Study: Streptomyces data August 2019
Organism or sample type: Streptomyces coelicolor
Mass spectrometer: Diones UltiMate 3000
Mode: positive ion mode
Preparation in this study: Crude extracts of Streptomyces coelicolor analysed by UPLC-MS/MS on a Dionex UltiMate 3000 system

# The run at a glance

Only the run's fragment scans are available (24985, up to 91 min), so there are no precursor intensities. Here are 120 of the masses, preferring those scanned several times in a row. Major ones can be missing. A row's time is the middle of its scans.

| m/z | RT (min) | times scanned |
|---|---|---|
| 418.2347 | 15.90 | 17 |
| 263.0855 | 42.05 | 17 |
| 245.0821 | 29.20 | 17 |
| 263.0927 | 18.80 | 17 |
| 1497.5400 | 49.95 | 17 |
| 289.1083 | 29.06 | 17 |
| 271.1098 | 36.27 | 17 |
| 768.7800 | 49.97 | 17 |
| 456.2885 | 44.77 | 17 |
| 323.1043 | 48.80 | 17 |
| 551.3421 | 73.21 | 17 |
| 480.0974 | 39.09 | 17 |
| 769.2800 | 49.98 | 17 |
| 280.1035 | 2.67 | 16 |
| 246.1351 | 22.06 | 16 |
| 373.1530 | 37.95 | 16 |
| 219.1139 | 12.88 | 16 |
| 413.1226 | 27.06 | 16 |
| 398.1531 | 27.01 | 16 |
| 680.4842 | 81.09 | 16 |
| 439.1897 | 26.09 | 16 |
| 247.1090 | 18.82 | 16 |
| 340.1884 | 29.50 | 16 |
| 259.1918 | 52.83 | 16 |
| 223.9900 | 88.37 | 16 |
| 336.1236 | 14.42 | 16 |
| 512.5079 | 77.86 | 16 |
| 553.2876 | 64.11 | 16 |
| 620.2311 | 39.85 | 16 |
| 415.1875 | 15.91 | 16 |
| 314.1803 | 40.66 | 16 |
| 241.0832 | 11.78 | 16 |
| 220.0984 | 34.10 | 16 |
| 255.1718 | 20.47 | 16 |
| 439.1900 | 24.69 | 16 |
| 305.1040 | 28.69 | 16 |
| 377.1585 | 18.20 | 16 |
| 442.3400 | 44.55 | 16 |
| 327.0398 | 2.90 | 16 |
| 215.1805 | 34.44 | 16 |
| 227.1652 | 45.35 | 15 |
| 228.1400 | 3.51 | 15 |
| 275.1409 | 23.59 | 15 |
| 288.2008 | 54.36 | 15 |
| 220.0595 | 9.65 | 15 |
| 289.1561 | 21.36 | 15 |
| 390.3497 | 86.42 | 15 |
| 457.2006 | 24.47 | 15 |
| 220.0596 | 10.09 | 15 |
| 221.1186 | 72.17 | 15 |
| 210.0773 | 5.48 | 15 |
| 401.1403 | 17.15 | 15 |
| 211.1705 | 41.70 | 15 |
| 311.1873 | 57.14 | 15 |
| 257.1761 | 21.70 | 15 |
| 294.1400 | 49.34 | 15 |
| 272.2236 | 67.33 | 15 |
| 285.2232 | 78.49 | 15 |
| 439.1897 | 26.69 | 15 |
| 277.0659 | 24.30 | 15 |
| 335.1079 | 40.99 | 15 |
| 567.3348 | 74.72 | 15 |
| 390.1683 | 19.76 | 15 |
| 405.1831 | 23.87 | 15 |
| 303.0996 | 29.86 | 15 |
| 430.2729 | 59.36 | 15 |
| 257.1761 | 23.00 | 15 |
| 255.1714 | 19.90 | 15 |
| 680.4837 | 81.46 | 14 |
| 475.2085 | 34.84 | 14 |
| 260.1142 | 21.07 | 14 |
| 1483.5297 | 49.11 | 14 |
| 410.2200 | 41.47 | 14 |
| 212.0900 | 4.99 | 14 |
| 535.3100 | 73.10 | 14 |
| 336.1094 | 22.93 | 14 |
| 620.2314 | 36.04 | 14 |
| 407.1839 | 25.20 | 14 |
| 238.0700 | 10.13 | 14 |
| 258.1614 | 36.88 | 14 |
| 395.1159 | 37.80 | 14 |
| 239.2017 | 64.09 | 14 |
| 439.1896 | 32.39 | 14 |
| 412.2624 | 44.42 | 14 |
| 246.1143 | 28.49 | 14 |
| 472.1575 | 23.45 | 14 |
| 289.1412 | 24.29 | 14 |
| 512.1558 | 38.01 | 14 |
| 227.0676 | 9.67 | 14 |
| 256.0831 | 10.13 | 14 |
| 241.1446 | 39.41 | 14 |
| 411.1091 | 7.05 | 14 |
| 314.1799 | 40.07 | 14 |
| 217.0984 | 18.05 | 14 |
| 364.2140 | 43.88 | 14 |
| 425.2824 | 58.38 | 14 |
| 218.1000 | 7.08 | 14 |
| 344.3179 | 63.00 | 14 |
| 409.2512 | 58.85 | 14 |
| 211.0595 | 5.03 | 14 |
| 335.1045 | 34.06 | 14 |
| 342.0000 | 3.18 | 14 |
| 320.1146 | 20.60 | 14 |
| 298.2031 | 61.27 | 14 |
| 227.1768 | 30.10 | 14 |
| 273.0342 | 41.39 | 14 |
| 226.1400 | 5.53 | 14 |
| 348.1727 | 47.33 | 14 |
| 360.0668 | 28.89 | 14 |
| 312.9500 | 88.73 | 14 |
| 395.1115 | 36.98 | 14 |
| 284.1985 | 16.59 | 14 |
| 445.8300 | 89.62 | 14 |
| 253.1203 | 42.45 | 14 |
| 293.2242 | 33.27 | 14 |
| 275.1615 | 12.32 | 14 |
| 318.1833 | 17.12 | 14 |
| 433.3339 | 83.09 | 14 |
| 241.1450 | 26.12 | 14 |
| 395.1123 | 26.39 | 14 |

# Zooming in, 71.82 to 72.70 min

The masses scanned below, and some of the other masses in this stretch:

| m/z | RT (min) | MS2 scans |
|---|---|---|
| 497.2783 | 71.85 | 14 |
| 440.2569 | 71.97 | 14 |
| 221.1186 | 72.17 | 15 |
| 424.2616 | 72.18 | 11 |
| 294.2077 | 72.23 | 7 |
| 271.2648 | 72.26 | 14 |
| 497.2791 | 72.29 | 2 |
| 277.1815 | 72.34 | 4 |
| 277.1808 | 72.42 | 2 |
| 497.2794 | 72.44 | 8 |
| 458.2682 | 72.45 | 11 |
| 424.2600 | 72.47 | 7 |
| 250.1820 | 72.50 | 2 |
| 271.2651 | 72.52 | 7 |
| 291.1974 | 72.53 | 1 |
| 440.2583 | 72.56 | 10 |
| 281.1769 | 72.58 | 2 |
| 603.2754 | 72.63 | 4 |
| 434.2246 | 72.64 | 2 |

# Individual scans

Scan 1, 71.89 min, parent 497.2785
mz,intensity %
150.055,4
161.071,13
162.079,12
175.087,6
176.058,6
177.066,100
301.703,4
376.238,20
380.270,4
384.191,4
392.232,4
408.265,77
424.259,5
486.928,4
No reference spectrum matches. Tentative formulas, best first: C27H37N4O5+ 0.09.

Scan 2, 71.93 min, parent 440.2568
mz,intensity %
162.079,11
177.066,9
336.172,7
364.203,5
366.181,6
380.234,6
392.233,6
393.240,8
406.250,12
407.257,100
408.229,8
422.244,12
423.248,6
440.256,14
Level 4: C25H34N3O4+.
Peaks:
162.079: C9H10N2O+•
177.066: C9H9N2O2+
336.172: C20H22N3O2+
364.203: C22H26N3O2+
366.181: C21H24N3O3+
380.234: C23H30N3O2+
392.233: C24H30N3O2+
408.229: C24H30N3O3+
422.244: C25H32N3O3+
440.256: precursor

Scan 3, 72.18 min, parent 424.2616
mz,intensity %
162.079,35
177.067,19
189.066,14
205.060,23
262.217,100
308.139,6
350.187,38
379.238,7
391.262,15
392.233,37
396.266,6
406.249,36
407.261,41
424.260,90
Best ion formula, uncertain: C25H34N3O3+. A better scan would help confirm this.
Peaks:
162.079: C9H10N2O+•
177.067: C9H9N2O2+
189.066: C10H9N2O2+
205.060: C10H9N2O3+
262.217: C17H28NO+
308.139: C18H18N3O2+
350.187: C21H24N3O2+
379.238: C24H31N2O2+
392.233: C24H30N3O2+
396.266: C24H34N3O2+
406.249: C25H32N3O2+
424.260: precursor

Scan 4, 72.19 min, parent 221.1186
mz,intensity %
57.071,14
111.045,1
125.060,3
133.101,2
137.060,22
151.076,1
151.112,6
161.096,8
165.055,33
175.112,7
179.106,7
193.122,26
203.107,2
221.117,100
The ion is C13H17O3+.
Peaks:
57.071: C4H9+
111.045: C6H7O2+
125.060: C7H9O2+
133.101: C10H13+
137.060: C8H9O2+
151.076: C9H11O2+
151.112: C10H15O+
161.096: C11H13O+
165.055: C9H9O3+
175.112: C12H15O+
179.106: C11H15O2+
193.122: C12H17O2+
203.107: C13H15O2+
221.117: precursor

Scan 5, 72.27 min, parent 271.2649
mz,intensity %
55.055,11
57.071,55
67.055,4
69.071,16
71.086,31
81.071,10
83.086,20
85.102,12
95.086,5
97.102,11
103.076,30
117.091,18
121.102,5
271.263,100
Ion C17H35O2+, likely [M+H]+ of C17H34O2; structure open. Likely class: Fatty Acyls.
Peaks:
55.055: C4H7+
57.071: C4H9+
67.055: C5H7+
69.071: C5H9+
71.086: C5H11+
81.071: C6H9+
83.086: C6H11+
85.102: C6H13+
95.086: C7H11+
97.102: C7H13+
103.076: C5H11O2+
117.091: C6H13O2+
121.102: C9H13+
271.263: precursor
Structure candidates for C17H34O2 [M+H]+, most likely first:
Methyl hexadecanoate, CCCCCCCCCCCCCCCC(=O)OC 0.38
something else 0.62

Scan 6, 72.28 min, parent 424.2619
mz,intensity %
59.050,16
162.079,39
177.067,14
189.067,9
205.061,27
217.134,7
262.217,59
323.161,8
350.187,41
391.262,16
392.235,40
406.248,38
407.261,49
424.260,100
The ion is C25H34N3O3+.
Peaks:
59.050: C3H7O+
162.079: C9H10N2O+•
177.067: C9H9N2O2+
189.067: C10H9N2O2+
205.061: C10H9N2O3+
217.134: C13H17N2O+
262.217: C17H28NO+
350.187: C21H24N3O2+
392.235: C24H30N3O2+
406.248: C25H32N3O2+
424.260: precursor

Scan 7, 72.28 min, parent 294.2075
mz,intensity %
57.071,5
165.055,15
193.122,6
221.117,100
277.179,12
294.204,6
The ion is C17H28NO3+.
Peaks:
57.071: C4H9+
165.055: C9H9O3+
193.122: C12H17O2+
221.117: C13H17O3+
277.179: C17H25O3+
294.204: precursor

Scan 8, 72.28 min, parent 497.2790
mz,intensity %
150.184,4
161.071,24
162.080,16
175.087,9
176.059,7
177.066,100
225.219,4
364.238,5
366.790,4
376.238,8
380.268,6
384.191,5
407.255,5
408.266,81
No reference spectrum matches. Tentative formulas, best first: C27H37N4O5+ 0.10.

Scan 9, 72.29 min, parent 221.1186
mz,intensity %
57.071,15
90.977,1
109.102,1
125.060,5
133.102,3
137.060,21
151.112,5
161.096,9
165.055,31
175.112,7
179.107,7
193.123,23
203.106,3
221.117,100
The ion is C13H17O3+.
Peaks:
57.071: C4H9+
125.060: C7H9O2+
133.102: C10H13+
137.060: C8H9O2+
151.112: C10H15O+
161.096: C11H13O+
165.055: C9H9O3+
175.112: C12H15O+
179.107: C11H15O2+
193.123: C12H17O2+
203.106: C13H15O2+
221.117: precursor

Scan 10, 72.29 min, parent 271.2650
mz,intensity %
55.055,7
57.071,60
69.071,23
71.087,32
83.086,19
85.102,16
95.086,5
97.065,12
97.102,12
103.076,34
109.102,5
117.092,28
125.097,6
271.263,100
Ion C17H35O2+, likely [M+H]+ of C17H34O2; structure open. Likely class: Fatty Acyls.
Peaks:
55.055: C4H7+
57.071: C4H9+
69.071: C5H9+
71.087: C5H11+
83.086: C6H11+
85.102: C6H13+
95.086: C7H11+
97.065: C6H9O+
97.102: C7H13+
103.076: C5H11O2+
109.102: C8H13+
117.092: C6H13O2+
125.097: C8H13O+
271.263: precursor
Structure candidates for C17H34O2 [M+H]+, most likely first:
Methyl hexadecanoate, CCCCCCCCCCCCCCCC(=O)OC 0.37
something else 0.63

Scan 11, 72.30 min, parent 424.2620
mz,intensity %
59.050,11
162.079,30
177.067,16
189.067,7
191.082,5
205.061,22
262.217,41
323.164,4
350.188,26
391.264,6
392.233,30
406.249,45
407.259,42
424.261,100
The ion is C25H34N3O3+.
Peaks:
59.050: C3H7O+
162.079: C9H10N2O+•
177.067: C9H9N2O2+
189.067: C10H9N2O2+
191.082: C10H11N2O2+
205.061: C10H9N2O3+
262.217: C17H28NO+
323.164: C21H23O3+
350.188: C21H24N3O2+
392.233: C24H30N3O2+
406.249: C25H32N3O2+
407.259: C25H33N3O2+•
424.261: precursor

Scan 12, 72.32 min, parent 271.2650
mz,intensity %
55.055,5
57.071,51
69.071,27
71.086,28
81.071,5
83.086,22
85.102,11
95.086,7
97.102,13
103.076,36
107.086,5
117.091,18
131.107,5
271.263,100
Ion C17H35O2+, likely [M+H]+ of C17H34O2; structure open. Likely class: Fatty Acyls.
Peaks:
55.055: C4H7+
57.071: C4H9+
69.071: C5H9+
71.086: C5H11+
81.071: C6H9+
83.086: C6H11+
85.102: C6H13+
95.086: C7H11+
97.102: C7H13+
103.076: C5H11O2+
107.086: C8H11+
117.091: C6H13O2+
131.107: C7H15O2+
271.263: precursor
Structure candidates for C17H34O2 [M+H]+, most likely first:
Methyl hexadecanoate, CCCCCCCCCCCCCCCC(=O)OC 0.38
something else 0.62

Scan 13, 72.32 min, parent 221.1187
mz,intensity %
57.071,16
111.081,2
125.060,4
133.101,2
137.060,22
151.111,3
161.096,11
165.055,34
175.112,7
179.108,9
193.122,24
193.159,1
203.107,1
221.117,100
The ion is C13H17O3+.
Peaks:
57.071: C4H9+
111.081: C7H11O+
125.060: C7H9O2+
133.101: C10H13+
137.060: C8H9O2+
151.111: C10H15O+
161.096: C11H13O+
165.055: C9H9O3+
175.112: C12H15O+
179.108: C11H15O2+
193.122: C12H17O2+
221.117: precursor

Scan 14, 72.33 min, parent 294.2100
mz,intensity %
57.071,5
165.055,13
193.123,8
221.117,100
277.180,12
Ion C17H28NO3+, likely [M+NH4]+ of C17H24O3; structure open.
Peaks:
165.055: C9H9O3+
193.123: C12H17O2+
221.117: C13H17O3+
277.180: C17H25O3+

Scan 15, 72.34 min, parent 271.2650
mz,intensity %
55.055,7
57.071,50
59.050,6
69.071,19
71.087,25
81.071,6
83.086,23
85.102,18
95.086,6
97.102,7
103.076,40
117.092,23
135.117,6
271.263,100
Ion C17H35O2+, likely [M+H]+ of C17H34O2; structure open. Likely class: Fatty Acyls.
Peaks:
55.055: C4H7+
57.071: C4H9+
59.050: C3H7O+
69.071: C5H9+
71.087: C5H11+
81.071: C6H9+
83.086: C6H11+
85.102: C6H13+
95.086: C7H11+
97.102: C7H13+
103.076: C5H11O2+
117.092: C6H13O2+
135.117: C10H15+
271.263: precursor
Structure candidates for C17H34O2 [M+H]+, most likely first:
Methyl hexadecanoate, CCCCCCCCCCCCCCCC(=O)OC 0.38
something else 0.62

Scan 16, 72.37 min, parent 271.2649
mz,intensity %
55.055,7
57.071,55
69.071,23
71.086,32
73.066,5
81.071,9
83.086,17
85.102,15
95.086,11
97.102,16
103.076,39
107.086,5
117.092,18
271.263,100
Ion C17H35O2+, likely [M+H]+ of C17H34O2; structure open.
Peaks:
55.055: C4H7+
57.071: C4H9+
69.071: C5H9+
71.086: C5H11+
73.066: C4H9O+
81.071: C6H9+
83.086: C6H11+
85.102: C6H13+
95.086: C7H11+
97.102: C7H13+
103.076: C5H11O2+
107.086: C8H11+
117.092: C6H13O2+
271.263: precursor
Structure candidates for C17H34O2 [M+H]+, most likely first:
Methyl hexadecanoate, CCCCCCCCCCCCCCCC(=O)OC 0.38
something else 0.62

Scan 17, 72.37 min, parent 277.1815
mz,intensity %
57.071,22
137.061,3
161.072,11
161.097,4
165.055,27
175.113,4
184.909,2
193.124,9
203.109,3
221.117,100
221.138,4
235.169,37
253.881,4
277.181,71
Ion C17H25O3+, likely [M+H]+ of C17H24O3; structure open.
Peaks:
57.071: C4H9+
161.097: C11H13O+
165.055: C9H9O3+
193.124: C12H17O2+
221.117: C13H17O3+
235.169: C15H23O2+
277.181: precursor
Structure candidates for C17H24O3 [M+H]+, most likely first:
1-(3,5-ditert-butyl-4-hydroxyphenyl)propane-1,2-dione, CC(=O)C(=O)c1cc(C(C)(C)C)c(O)c(C(C)(C)C)c1 0.10
CC(C)(C)C1=CC(=CC(=O)CO)C=C(C(C)(C)C)C1=O 0.03
something else 0.87

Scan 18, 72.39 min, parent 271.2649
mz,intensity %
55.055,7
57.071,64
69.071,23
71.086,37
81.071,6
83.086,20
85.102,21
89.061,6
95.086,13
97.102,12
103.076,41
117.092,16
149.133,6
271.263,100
Ion C17H35O2+, likely [M+H]+ of C17H34O2; structure open.
Peaks:
55.055: C4H7+
57.071: C4H9+
69.071: C5H9+
71.086: C5H11+
81.071: C6H9+
83.086: C6H11+
85.102: C6H13+
95.086: C7H11+
97.102: C7H13+
103.076: C5H11O2+
117.092: C6H13O2+
149.133: C11H17+
271.263: precursor
Structure candidates for C17H34O2 [M+H]+, most likely first:
Methyl hexadecanoate, CCCCCCCCCCCCCCCC(=O)OC 0.38
something else 0.62

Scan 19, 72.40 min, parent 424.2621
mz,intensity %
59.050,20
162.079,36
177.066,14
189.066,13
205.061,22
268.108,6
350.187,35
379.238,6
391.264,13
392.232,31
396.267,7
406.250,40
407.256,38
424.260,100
Ion C25H34N3O3+, likely [M+H]+ of C25H33N3O3; structure open.
Peaks:
59.050: C3H7O+
162.079: C9H10N2O+•
177.066: C9H9N2O2+
189.066: C10H9N2O2+
205.061: C10H9N2O3+
268.108: C15H14N3O2+
350.187: C21H24N3O2+
379.238: C24H31N2O2+
392.232: C24H30N3O2+
396.267: C24H34N3O2+
406.250: C25H32N3O2+
407.256: C25H33N3O2+•
424.260: precursor

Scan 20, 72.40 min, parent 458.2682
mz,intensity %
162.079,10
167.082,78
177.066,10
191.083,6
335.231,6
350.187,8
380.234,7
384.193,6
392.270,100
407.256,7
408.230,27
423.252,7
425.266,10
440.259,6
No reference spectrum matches. Tentative formulas, best first: C25H36N3O5+ 0.49.

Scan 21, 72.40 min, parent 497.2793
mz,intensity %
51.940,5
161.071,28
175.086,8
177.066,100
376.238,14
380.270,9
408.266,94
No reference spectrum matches. Tentative formulas, best first: C27H37N4O5+ 0.08.

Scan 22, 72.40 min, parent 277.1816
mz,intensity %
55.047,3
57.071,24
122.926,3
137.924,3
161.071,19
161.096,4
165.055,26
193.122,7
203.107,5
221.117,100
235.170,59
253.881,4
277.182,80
Ion C17H25O3+, likely [M+H]+ of C17H24O3; structure open.
Peaks:
57.071: C4H9+
165.055: C9H9O3+
193.122: C12H17O2+
203.107: C13H15O2+
221.117: C13H17O3+
235.170: C15H23O2+
277.182: precursor
Structure candidates for C17H24O3 [M+H]+, most likely first:
1-(3,5-ditert-butyl-4-hydroxyphenyl)propane-1,2-dione, CC(=O)C(=O)c1cc(C(C)(C)C)c(O)c(C(C)(C)C)c1 0.10
CC(C)(C)C1=CC(=CC(=O)CO)C=C(C(C)(C)C)C1=O 0.03
something else 0.87

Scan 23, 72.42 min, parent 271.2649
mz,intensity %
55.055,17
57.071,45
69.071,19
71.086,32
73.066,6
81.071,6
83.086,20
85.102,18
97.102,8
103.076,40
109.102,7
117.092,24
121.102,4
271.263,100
Ion C17H35O2+, likely [M+H]+ of C17H34O2; structure open. Likely class: Fatty Acyls.
Peaks:
55.055: C4H7+
57.071: C4H9+
69.071: C5H9+
71.086: C5H11+
73.066: C4H9O+
81.071: C6H9+
83.086: C6H11+
85.102: C6H13+
97.102: C7H13+
103.076: C5H11O2+
109.102: C8H13+
117.092: C6H13O2+
121.102: C9H13+
271.263: precursor
Structure candidates for C17H34O2 [M+H]+, most likely first:
Methyl hexadecanoate, CCCCCCCCCCCCCCCC(=O)OC 0.38
something else 0.62

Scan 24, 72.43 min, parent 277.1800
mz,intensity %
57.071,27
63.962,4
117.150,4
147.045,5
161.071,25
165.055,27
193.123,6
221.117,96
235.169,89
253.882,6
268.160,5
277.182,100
Ion C17H25O3+, likely [M+H]+ of C17H24O3; structure open.
Peaks:
57.071: C4H9+
147.045: C9H7O2+
165.055: C9H9O3+
193.123: C12H17O2+
221.117: C13H17O3+
235.169: C15H23O2+
277.182: precursor
Structure candidates for C17H24O3 [M+H]+, most likely first:
1-(3,5-ditert-butyl-4-hydroxyphenyl)propane-1,2-dione, CC(=O)C(=O)c1cc(C(C)(C)C)c(O)c(C(C)(C)C)c1 0.09
CC(C)(C)C1=CC(=CC(=O)CO)C=C(C(C)(C)C)C1=O 0.03
something else 0.88

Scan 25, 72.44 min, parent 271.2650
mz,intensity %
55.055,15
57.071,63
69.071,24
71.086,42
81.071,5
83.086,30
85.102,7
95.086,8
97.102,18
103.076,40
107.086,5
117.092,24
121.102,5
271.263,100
Ion C17H35O2+, likely [M+H]+ of C17H34O2; structure open. Likely class: Fatty Acyls.
Peaks:
55.055: C4H7+
57.071: C4H9+
69.071: C5H9+
71.086: C5H11+
83.086: C6H11+
85.102: C6H13+
95.086: C7H11+
97.102: C7H13+
103.076: C5H11O2+
107.086: C8H11+
117.092: C6H13O2+
121.102: C9H13+
271.263: precursor
Structure candidates for C17H34O2 [M+H]+, most likely first:
Methyl hexadecanoate, CCCCCCCCCCCCCCCC(=O)OC 0.38
something else 0.62

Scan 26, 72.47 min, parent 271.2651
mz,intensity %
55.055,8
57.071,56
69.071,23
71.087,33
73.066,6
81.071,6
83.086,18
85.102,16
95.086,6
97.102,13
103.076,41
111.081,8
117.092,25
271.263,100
Ion C17H35O2+, likely [M+H]+ of C17H34O2; structure open.
Peaks:
55.055: C4H7+
57.071: C4H9+
69.071: C5H9+
71.087: C5H11+
73.066: C4H9O+
81.071: C6H9+
83.086: C6H11+
85.102: C6H13+
95.086: C7H11+
97.102: C7H13+
103.076: C5H11O2+
111.081: C7H11O+
117.092: C6H13O2+
271.263: precursor
Structure candidates for C17H34O2 [M+H]+, most likely first:
Methyl hexadecanoate, CCCCCCCCCCCCCCCC(=O)OC 0.38
something else 0.62

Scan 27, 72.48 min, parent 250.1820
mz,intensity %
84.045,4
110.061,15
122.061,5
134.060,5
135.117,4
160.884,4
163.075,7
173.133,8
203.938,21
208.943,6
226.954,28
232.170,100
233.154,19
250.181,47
Ion C15H24NO2+, likely [M+H]+ of C15H23NO2; structure open.
Peaks:
84.045: C4H6NO+
110.061: C6H8NO+
122.061: C7H8NO+
134.060: C8H8NO+
135.117: C10H15+
163.075: C10H11O2+
173.133: C13H17+
232.170: C15H22NO+
233.154: C15H21O2+
250.181: precursor

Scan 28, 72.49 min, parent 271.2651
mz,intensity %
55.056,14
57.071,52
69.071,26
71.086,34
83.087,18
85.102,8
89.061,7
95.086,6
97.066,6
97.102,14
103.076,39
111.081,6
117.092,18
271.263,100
Ion C17H35O2+, likely [M+H]+ of C17H34O2; structure open. Likely class: Fatty Acyls.
Peaks:
57.071: C4H9+
69.071: C5H9+
71.086: C5H11+
83.087: C6H11+
85.102: C6H13+
95.086: C7H11+
97.102: C7H13+
103.076: C5H11O2+
111.081: C7H11O+
117.092: C6H13O2+
271.263: precursor
Structure candidates for C17H34O2 [M+H]+, most likely first:
Methyl hexadecanoate, CCCCCCCCCCCCCCCC(=O)OC 0.37
something else 0.63

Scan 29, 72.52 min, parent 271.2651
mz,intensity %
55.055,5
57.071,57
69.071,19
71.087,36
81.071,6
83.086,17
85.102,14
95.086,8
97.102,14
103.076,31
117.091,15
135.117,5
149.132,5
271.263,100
Ion C17H35O2+, likely [M+H]+ of C17H34O2; structure open.
Peaks:
57.071: C4H9+
69.071: C5H9+
71.087: C5H11+
81.071: C6H9+
83.086: C6H11+
85.102: C6H13+
95.086: C7H11+
97.102: C7H13+
103.076: C5H11O2+
117.091: C6H13O2+
135.117: C10H15+
149.132: C11H17+
271.263: precursor
Structure candidates for C17H34O2 [M+H]+, most likely first:
Methyl hexadecanoate, CCCCCCCCCCCCCCCC(=O)OC 0.37
something else 0.63

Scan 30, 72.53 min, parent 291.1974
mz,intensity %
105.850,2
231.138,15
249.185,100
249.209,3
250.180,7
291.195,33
Best ion formula, uncertain: C18H27O3+.
Peaks:
231.138: C15H19O2+
249.185: C16H25O2+
291.195: precursor
Structure candidates for C18H26O3 [M+H]+, most likely first:
COc1cc(C)c(OC(C)=O)c2c1C(C)CCC2C(C)C 0.14
something else 0.86

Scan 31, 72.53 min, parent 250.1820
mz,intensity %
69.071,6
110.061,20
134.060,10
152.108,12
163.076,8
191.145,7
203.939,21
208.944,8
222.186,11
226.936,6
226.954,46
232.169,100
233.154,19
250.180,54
The ion is C15H24NO2+.
Peaks:
69.071: C5H9+
110.061: C6H8NO+
134.060: C8H8NO+
152.108: C9H14NO+
163.076: C10H11O2+
222.186: C14H24NO+
232.169: C15H22NO+
233.154: C15H21O2+
250.180: precursor

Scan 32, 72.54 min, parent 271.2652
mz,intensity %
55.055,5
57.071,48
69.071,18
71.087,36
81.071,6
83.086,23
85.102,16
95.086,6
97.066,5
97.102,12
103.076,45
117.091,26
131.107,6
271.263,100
Ion C17H35O2+, likely [M+H]+ of C17H34O2; structure open. Likely class: Fatty Acyls.
Peaks:
55.055: C4H7+
57.071: C4H9+
69.071: C5H9+
71.087: C5H11+
81.071: C6H9+
83.086: C6H11+
85.102: C6H13+
95.086: C7H11+
97.066: C6H9O+
97.102: C7H13+
103.076: C5H11O2+
117.091: C6H13O2+
131.107: C7H15O2+
271.263: precursor
Structure candidates for C17H34O2 [M+H]+, most likely first:
Methyl hexadecanoate, CCCCCCCCCCCCCCCC(=O)OC 0.38
something else 0.62

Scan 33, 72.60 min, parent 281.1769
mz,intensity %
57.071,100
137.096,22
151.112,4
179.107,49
Ion C16H25O4+, likely [M+H]+ of C16H24O4; structure open.
Peaks:
57.071: C4H9+
137.096: C9H13O+
179.107: C11H15O2+
Structure candidates for C16H24O4 [M+H]+, most likely first:
CCC(C)C(=O)OC12CC3CC(C)(CC(C1)C(=O)O3)C2 0.10
something else 0.90

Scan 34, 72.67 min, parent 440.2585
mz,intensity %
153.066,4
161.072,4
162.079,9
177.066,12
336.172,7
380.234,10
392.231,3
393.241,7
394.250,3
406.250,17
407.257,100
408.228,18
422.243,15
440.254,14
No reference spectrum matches. Tentative formulas, best first: C25H34N3O4+ 0.20. Mass differences fit C2H4O2 to 380.234.

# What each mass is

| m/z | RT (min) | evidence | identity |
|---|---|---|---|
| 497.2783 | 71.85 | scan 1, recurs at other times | unassigned (perhaps background, or a peak's tail) |
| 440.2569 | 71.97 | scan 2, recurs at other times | C25H34N3O4+ (perhaps background, or a peak's tail) |
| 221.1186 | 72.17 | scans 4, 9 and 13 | C13H17O3+ |
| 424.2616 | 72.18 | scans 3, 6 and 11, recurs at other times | tentatively C25H34N3O3+ (perhaps background, or a peak's tail) |
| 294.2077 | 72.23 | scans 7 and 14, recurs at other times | probably C17H24O3 [M+NH4]+ (perhaps background, or a peak's tail) |
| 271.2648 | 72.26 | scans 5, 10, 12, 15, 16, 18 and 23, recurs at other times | probably C17H34O2 [M+H]+ (perhaps background, or a peak's tail) |
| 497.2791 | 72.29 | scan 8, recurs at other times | unassigned (perhaps background, or a peak's tail) |
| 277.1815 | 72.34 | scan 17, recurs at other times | probably C17H24O3 [M+H]+ (perhaps background, or a peak's tail) |
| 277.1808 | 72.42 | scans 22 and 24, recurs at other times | probably C17H24O3 [M+H]+ (perhaps background, or a peak's tail) |
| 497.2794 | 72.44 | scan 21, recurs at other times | unassigned (perhaps background, or a peak's tail) |
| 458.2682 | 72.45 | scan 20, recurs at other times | unassigned (perhaps background, or a peak's tail) |
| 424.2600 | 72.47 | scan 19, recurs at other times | probably C25H33N3O3 [M+H]+ (perhaps background, or a peak's tail) |
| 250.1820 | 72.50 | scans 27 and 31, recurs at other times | probably C15H23NO2 [M+H]+ (perhaps background, or a peak's tail) |
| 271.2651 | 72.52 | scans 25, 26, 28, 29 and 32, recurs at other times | probably C17H34O2 [M+H]+ (perhaps background, or a peak's tail) |
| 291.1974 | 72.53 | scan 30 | tentatively C18H27O3+ |
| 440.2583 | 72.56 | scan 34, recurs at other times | unassigned (perhaps background, or a peak's tail) |
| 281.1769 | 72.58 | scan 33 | probably C16H24O4 [M+H]+ |
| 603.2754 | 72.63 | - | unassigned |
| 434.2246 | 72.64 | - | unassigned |